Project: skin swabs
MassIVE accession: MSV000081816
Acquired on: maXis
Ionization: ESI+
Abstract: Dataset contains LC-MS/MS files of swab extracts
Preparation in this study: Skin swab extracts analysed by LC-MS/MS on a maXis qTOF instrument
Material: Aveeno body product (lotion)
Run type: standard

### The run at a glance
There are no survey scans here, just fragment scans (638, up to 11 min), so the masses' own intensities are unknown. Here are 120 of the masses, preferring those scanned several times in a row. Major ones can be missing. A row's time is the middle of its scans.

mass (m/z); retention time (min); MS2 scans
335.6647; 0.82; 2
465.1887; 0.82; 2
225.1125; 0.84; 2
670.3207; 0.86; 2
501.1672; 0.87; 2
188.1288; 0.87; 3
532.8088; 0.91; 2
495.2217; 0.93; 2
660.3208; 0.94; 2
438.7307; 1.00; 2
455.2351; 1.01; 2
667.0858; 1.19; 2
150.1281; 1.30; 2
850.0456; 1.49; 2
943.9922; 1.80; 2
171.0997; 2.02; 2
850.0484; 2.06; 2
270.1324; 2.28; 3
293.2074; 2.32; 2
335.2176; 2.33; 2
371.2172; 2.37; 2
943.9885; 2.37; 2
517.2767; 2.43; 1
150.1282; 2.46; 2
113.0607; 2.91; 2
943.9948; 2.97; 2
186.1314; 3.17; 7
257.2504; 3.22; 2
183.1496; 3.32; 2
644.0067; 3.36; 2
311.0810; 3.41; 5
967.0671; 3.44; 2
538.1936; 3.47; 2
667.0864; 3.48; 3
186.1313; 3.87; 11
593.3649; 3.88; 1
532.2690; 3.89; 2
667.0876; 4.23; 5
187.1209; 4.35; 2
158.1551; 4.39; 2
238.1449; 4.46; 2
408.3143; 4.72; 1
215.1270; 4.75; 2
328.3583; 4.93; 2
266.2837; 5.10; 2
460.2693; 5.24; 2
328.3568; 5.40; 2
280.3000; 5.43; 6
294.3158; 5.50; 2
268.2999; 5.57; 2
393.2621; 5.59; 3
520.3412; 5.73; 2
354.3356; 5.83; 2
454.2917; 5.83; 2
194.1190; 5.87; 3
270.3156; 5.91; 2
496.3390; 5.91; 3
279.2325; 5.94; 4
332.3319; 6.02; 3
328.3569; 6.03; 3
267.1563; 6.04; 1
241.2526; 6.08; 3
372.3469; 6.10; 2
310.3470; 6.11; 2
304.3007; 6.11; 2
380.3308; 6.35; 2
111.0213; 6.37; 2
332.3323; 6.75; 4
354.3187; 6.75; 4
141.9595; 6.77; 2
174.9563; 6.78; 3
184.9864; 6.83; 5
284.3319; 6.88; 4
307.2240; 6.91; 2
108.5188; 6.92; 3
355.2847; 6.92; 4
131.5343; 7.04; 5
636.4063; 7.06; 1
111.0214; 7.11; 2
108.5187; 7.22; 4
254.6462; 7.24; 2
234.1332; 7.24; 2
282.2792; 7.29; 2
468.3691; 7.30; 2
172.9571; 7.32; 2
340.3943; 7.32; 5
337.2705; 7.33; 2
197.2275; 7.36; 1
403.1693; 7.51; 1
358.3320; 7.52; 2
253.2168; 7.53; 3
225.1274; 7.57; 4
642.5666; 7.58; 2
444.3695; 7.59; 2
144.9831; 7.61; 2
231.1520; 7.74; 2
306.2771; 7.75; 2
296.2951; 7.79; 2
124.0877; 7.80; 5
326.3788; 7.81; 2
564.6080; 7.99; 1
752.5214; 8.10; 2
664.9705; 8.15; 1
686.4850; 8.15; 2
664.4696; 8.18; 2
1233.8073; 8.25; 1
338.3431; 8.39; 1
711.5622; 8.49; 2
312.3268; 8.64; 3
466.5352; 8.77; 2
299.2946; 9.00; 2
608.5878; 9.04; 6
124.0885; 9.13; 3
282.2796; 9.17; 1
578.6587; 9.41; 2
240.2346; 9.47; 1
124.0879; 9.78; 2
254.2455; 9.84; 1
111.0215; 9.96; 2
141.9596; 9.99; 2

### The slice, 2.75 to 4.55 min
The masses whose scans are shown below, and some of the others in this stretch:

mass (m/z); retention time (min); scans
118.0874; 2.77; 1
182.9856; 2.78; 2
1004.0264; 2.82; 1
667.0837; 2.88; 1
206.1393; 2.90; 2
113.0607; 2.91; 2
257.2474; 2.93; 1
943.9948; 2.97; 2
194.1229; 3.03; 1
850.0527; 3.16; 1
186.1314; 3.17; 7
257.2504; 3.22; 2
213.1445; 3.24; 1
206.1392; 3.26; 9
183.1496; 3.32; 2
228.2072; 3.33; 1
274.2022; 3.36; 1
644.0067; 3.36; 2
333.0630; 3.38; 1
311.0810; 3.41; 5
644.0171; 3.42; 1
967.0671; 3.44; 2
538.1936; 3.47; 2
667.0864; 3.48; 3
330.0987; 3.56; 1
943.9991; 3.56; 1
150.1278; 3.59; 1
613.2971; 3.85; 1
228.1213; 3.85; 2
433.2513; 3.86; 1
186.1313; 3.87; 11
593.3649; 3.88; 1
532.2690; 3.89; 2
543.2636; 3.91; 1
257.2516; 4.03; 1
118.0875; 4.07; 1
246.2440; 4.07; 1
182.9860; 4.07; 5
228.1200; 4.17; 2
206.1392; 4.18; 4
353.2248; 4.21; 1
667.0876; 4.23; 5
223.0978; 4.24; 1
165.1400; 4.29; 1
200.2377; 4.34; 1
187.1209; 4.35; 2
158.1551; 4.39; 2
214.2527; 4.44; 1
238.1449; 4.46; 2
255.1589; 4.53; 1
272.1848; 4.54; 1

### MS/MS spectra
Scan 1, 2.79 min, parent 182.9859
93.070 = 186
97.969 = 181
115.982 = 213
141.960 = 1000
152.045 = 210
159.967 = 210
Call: Tentative composition C9H4NaOS+. This scan alone may not settle the call. Much of the strong signal is not assigned to this ion.

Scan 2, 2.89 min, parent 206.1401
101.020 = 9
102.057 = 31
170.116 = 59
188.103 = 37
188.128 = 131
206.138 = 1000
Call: Ion C9H20NO4+, likely [M+H]+ of C9H19NO4; structure open. Estimated probability 0.98.
Peak assignments:
170.116 = C9H16NO2+ loss of 2 H2O
188.128 = C9H18NO3+ loss of H2O
206.138 = C9H20NO4+ (precursor)

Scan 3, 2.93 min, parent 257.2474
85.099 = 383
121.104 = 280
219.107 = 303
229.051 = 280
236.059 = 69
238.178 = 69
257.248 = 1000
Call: Ion C16H33O2+, likely [M+H]+ of C16H32O2; structure open.

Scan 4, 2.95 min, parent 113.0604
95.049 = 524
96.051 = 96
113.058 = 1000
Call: Ion C6H9O2+, likely [M+H]+ of C6H8O2; structure open. Estimated probability 0.97.
Peak assignments:
95.049 = C6H7O+ loss of H2O
113.058 = C6H9O2+ (precursor)
Chance of each structure for C6H8O2 [M+H]+:
2-Hydroxy-3-methyl-2-cyclopenten-1-one, CC1=C(O)C(=O)CC1 (0.16)
1,2-Cyclohexanedione, O=C1CCCCC1=O (0.11)
Parasorbic acid, CC1CC=CC(=O)O1 (0.06)
3-hydroxycyclohex-2-enone, O=C1C=C(O)CCC1 (0.04)
something else (0.63)

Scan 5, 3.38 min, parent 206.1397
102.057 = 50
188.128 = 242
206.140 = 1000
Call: Ion C9H20NO4+, likely [M+H]+ of C9H19NO4; structure open. Estimated probability 0.92.
Peak assignments:
102.057 = C4H8NO2+
188.128 = C9H18NO3+ loss of H2O
206.140 = C9H20NO4+ (precursor)

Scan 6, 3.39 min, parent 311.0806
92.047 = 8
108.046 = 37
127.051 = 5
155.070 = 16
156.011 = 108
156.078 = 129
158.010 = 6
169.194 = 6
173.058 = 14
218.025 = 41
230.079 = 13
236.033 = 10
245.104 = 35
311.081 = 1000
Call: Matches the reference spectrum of Sulfadimethoxine. Formula C12H14N4O4S, ion [M+H]+, structure COc1cc(NS(=O)(=O)c2ccc(N)cc2)nc(OC)n1.
Peak assignments:
108.046 = C6H6NO+
127.051 = C5H7N2O2+
155.070 = C8H11O3+
156.011 = C6H6NO2S+ from *S(=O)(=O)c1ccc(N)cc1
156.078 = C6H10N3O2+ from *Nc1cc(OC)nc(OC)n1
245.104 = C12H13N4O2+ loss of H2O2S
311.081 = C12H15N4O4S+ (precursor)

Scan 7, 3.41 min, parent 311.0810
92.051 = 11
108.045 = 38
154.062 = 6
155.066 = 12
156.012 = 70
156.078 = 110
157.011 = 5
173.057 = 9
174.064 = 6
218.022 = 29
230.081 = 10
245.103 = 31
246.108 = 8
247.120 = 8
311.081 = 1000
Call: [M+H]+ of Sulfadimethoxine (C12H14N4O4S); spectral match. COc1cc(NS(=O)(=O)c2ccc(N)cc2)nc(OC)n1. (Benzenoids / Benzene and substituted derivatives).
Peak assignments:
108.045 = C6H6NO+
156.012 = C6H6NO2S+ from *S(=O)(=O)c1ccc(N)cc1
156.078 = C6H10N3O2+ from *Nc1cc(OC)nc(OC)n1
173.057 = C6H9N2O4+
218.022 = C6H8N3O4S+ from *S(=O)(=O)Nc1cc(OC)nc(OC)n1
245.103 = C12H13N4O2+ loss of H2O2S
247.120 = C12H15N4O2+ loss of O2S
311.081 = C12H15N4O4S+ (precursor)

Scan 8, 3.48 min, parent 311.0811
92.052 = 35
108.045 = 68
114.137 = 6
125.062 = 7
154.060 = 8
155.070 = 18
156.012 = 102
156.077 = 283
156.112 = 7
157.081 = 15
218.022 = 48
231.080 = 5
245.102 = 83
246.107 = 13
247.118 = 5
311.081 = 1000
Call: Level 2: Sulfadimethoxine | C12H14N4O4S | [M+H]+ | COc1cc(NS(=O)(=O)c2ccc(N)cc2)nc(OC)n1. Class: Benzene and substituted derivatives.
Peak assignments:
92.052 = C3H10NS+
108.045 = C6H6NO+
154.060 = C6H8N3O2+ from *Nc1cc(OC)nc(OC)n1
155.070 = C8H11O3+
156.012 = C6H6NO2S+ from *S(=O)(=O)c1ccc(N)cc1
156.077 = C6H10N3O2+ from *Nc1cc(OC)nc(OC)n1
245.102 = C12H13N4O2+ loss of H2O2S
247.118 = C12H15N4O2+ loss of O2S
311.081 = C12H15N4O4S+ (precursor)

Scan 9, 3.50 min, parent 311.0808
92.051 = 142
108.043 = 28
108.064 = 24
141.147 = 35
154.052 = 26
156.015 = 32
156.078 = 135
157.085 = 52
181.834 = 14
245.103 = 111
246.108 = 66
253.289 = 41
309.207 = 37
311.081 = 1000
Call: Sulfadimethoxine, COc1cc(NS(=O)(=O)c2ccc(N)cc2)nc(OC)n1 or a close isomer (C12H14N4O4S, [M+H]+). Estimated probability 0.95. Likely class: Benzene and substituted derivatives.
Peak assignments:
92.051 = C3H10NS+
108.064 = C3H10NO3+
157.085 = C8H13O3+
245.103 = C12H13N4O2+ loss of H2O2S
311.081 = C12H15N4O4S+ (precursor)
Chance of each structure for C12H14N4O4S [M+H]+:
Sulfadimethoxine, COc1cc(NS(=O)(=O)c2ccc(N)cc2)nc(OC)n1 (0.43)
sulphamoprine, COc1cc(OC)nc(NS(=O)(=O)c2ccc(N)cc2)n1 (0.10)
COc1cc(NS(=O)(=O)c2ccc(N)cc2)nc(CO)n1 (in silico) (0.08)
Sulfadoxine, COc1ncnc(NS(=O)(=O)c2ccc(N)cc2)c1OC (0.07)
something else (0.32)

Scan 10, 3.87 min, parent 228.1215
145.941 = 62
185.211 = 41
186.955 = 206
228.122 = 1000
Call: Composition C9H19NNaO4+; not identified further. This ion alone may not settle the call.

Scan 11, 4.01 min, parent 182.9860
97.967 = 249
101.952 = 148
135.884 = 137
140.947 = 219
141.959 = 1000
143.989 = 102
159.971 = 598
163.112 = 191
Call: Reads as iron adduct ion (FeC5H7N2O2+). Estimated probability 0.70.

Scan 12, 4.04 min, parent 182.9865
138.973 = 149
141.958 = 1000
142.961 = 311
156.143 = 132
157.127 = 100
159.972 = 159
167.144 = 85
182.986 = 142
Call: Reads as inorganic or metal-containing ion. This scan alone may not settle the call. Estimated probability 0.76.

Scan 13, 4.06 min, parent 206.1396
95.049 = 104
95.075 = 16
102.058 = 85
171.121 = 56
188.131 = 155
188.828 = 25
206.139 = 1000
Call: Composition C9H20NO4+; not identified further. This scan alone may not settle the call.

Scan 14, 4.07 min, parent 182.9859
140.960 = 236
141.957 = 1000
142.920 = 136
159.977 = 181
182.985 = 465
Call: Reads as inorganic or metal-containing ion. This scan alone may not settle the call. Estimated probability 0.75.

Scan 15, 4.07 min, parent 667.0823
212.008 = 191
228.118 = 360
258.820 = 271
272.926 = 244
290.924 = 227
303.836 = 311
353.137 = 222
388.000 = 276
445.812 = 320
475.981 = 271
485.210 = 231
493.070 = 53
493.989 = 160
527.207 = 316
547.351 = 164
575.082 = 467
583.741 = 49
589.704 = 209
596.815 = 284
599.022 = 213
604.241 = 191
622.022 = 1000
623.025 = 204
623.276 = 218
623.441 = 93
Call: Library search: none. No confident formula. Losses from the precursor: C2H7N to 622.022, C5H8 to 599.022.

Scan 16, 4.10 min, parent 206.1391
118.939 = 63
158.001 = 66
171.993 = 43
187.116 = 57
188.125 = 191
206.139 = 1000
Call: Tentative composition C9H20NO4+.

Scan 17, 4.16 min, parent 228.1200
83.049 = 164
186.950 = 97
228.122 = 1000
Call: [M+Na]+ of C9H19NO4, probably Dexpanthenol, CC(C)(CO)C(O)C(=O)NCCCO. Estimated probability 0.79. Likely class: Fatty Acyls. This ion alone may not settle the call.
Peak assignments:
83.049 = C5H7O+
228.122 = C9H19NNaO4+ (precursor)

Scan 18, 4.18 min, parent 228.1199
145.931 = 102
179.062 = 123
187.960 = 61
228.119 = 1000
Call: Composition C9H19NNaO4+; not identified further. This ion alone may not settle the call.

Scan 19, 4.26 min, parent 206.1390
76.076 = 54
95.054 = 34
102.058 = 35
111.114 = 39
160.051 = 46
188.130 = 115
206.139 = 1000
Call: [M+H]+ of C9H19NO4, probably Dexpanthenol, CC(C)(CO)C(O)C(=O)NCCCO. Estimated probability 0.79. Likely class: Fatty Acyls. This scan alone may not settle the call.
Peak assignments:
76.076 = C3H10NO+
188.130 = C9H18NO3+ loss of H2O
206.139 = C9H20NO4+ (precursor)
Chance of each structure for C9H19NO4 [M+H]+:
Dexpanthenol, CC(C)(CO)C(O)C(=O)NCCCO (0.79)
something else (0.21)

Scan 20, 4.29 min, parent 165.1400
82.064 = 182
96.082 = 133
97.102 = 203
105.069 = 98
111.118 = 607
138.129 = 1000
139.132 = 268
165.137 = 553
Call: Ion C10H17N2+, likely [M+H]+ of C10H16N2; structure open. Estimated probability 0.94.
Peak assignments:
82.064 = C5H8N+ loss of C5H9N
96.082 = C6H10N+ loss of C4H7N
97.102 = C7H13+ loss of C3H4N2
105.069 = C8H9+ loss of C2H8N2
111.118 = C8H15+ loss of C2H2N2
138.129 = C9H16N+ loss of HCN
165.137 = C10H17N2+ (precursor)

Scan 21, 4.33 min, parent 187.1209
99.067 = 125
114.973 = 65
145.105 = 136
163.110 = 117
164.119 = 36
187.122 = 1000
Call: Comes out with scan 20, and together they fit one molecule, C10H16N2, as [M+H]+ there and [M+Na]+ here. So this ion is probably C10H16N2Na+.

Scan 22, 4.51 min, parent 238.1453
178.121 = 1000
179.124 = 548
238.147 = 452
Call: Tentative composition C13H20NO3+. Estimated probability 0.66.
Peak assignments:
178.121 = C11H16NO+ loss of C2H4O2

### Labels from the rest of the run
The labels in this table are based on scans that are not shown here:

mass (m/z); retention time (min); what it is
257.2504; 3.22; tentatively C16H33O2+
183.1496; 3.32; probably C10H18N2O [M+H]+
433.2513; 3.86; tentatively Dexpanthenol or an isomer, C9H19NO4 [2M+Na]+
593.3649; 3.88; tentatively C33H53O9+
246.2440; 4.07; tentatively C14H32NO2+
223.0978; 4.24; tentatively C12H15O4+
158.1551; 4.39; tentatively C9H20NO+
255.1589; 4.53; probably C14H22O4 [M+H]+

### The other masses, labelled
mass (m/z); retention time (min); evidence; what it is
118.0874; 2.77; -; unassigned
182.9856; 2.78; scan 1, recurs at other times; tentatively C9H4NaOS+ (the spectrum may be mixed) (perhaps background, or a peak's tail)
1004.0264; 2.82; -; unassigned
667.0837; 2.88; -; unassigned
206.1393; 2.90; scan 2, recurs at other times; probably C9H19NO4 [M+H]+ (perhaps background, or a peak's tail)
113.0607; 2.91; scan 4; probably C6H8O2 [M+H]+
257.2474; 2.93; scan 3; probably C16H32O2 [M+H]+
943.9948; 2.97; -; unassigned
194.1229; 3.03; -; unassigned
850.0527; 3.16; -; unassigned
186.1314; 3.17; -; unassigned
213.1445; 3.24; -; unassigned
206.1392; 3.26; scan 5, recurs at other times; probably C9H19NO4 [M+H]+ (perhaps background, or a peak's tail)
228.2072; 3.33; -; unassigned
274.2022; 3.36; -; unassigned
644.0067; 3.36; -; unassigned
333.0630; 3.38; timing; probably [M+Na]+ of the molecule that gives 311.0810 (putatively Sulfadimethoxine), often an added standard
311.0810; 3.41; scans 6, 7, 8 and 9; putatively Sulfadimethoxine, C12H14N4O4S [M+H]+, often an added standard
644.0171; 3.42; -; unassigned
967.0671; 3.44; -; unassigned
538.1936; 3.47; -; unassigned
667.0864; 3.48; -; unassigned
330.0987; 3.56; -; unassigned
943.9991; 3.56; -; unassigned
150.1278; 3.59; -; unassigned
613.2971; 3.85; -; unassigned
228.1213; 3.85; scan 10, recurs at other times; probably C9H19NNaO4+ (perhaps background, or a peak's tail)
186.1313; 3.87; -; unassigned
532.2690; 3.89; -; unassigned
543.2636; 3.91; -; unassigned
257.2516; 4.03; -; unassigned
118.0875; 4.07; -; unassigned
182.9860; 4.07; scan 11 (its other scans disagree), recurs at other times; probably an iron adduct ion (perhaps background, or a peak's tail)
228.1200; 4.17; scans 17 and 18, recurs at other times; likely Dexpanthenol, C9H19NO4 [M+Na]+ (perhaps background, or a peak's tail)
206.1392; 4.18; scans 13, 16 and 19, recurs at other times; likely Dexpanthenol, C9H19NO4 [M+H]+ (perhaps background, or a peak's tail)
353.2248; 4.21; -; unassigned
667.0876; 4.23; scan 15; unassigned
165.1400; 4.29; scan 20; probably C10H16N2 [M+H]+
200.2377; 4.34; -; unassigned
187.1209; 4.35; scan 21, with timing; probably [M+Na]+ of the molecule that gives 165.1400 (C10H16N2)
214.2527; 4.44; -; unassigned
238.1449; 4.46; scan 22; tentatively C13H20NO3+
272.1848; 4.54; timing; probably [M+NH4]+ of the molecule that gives 255.1589 (C14H22O4)

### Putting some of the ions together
- At 3.41 min, 2 masses probably come from one molecule, putatively Sulfadimethoxine (C12H14N4O4S), often an added standard: 311.0810 [M+H]+ and 333.0630 [M+Na]+.
- At 4.29 min, 2 masses probably come from one molecule, C10H16N2: 165.1400 [M+H]+ and 187.1209 [M+Na]+.
- At 4.53 min, 2 masses probably come from one molecule, C14H22O4: 255.1589 [M+H]+ and 272.1848 [M+NH4]+.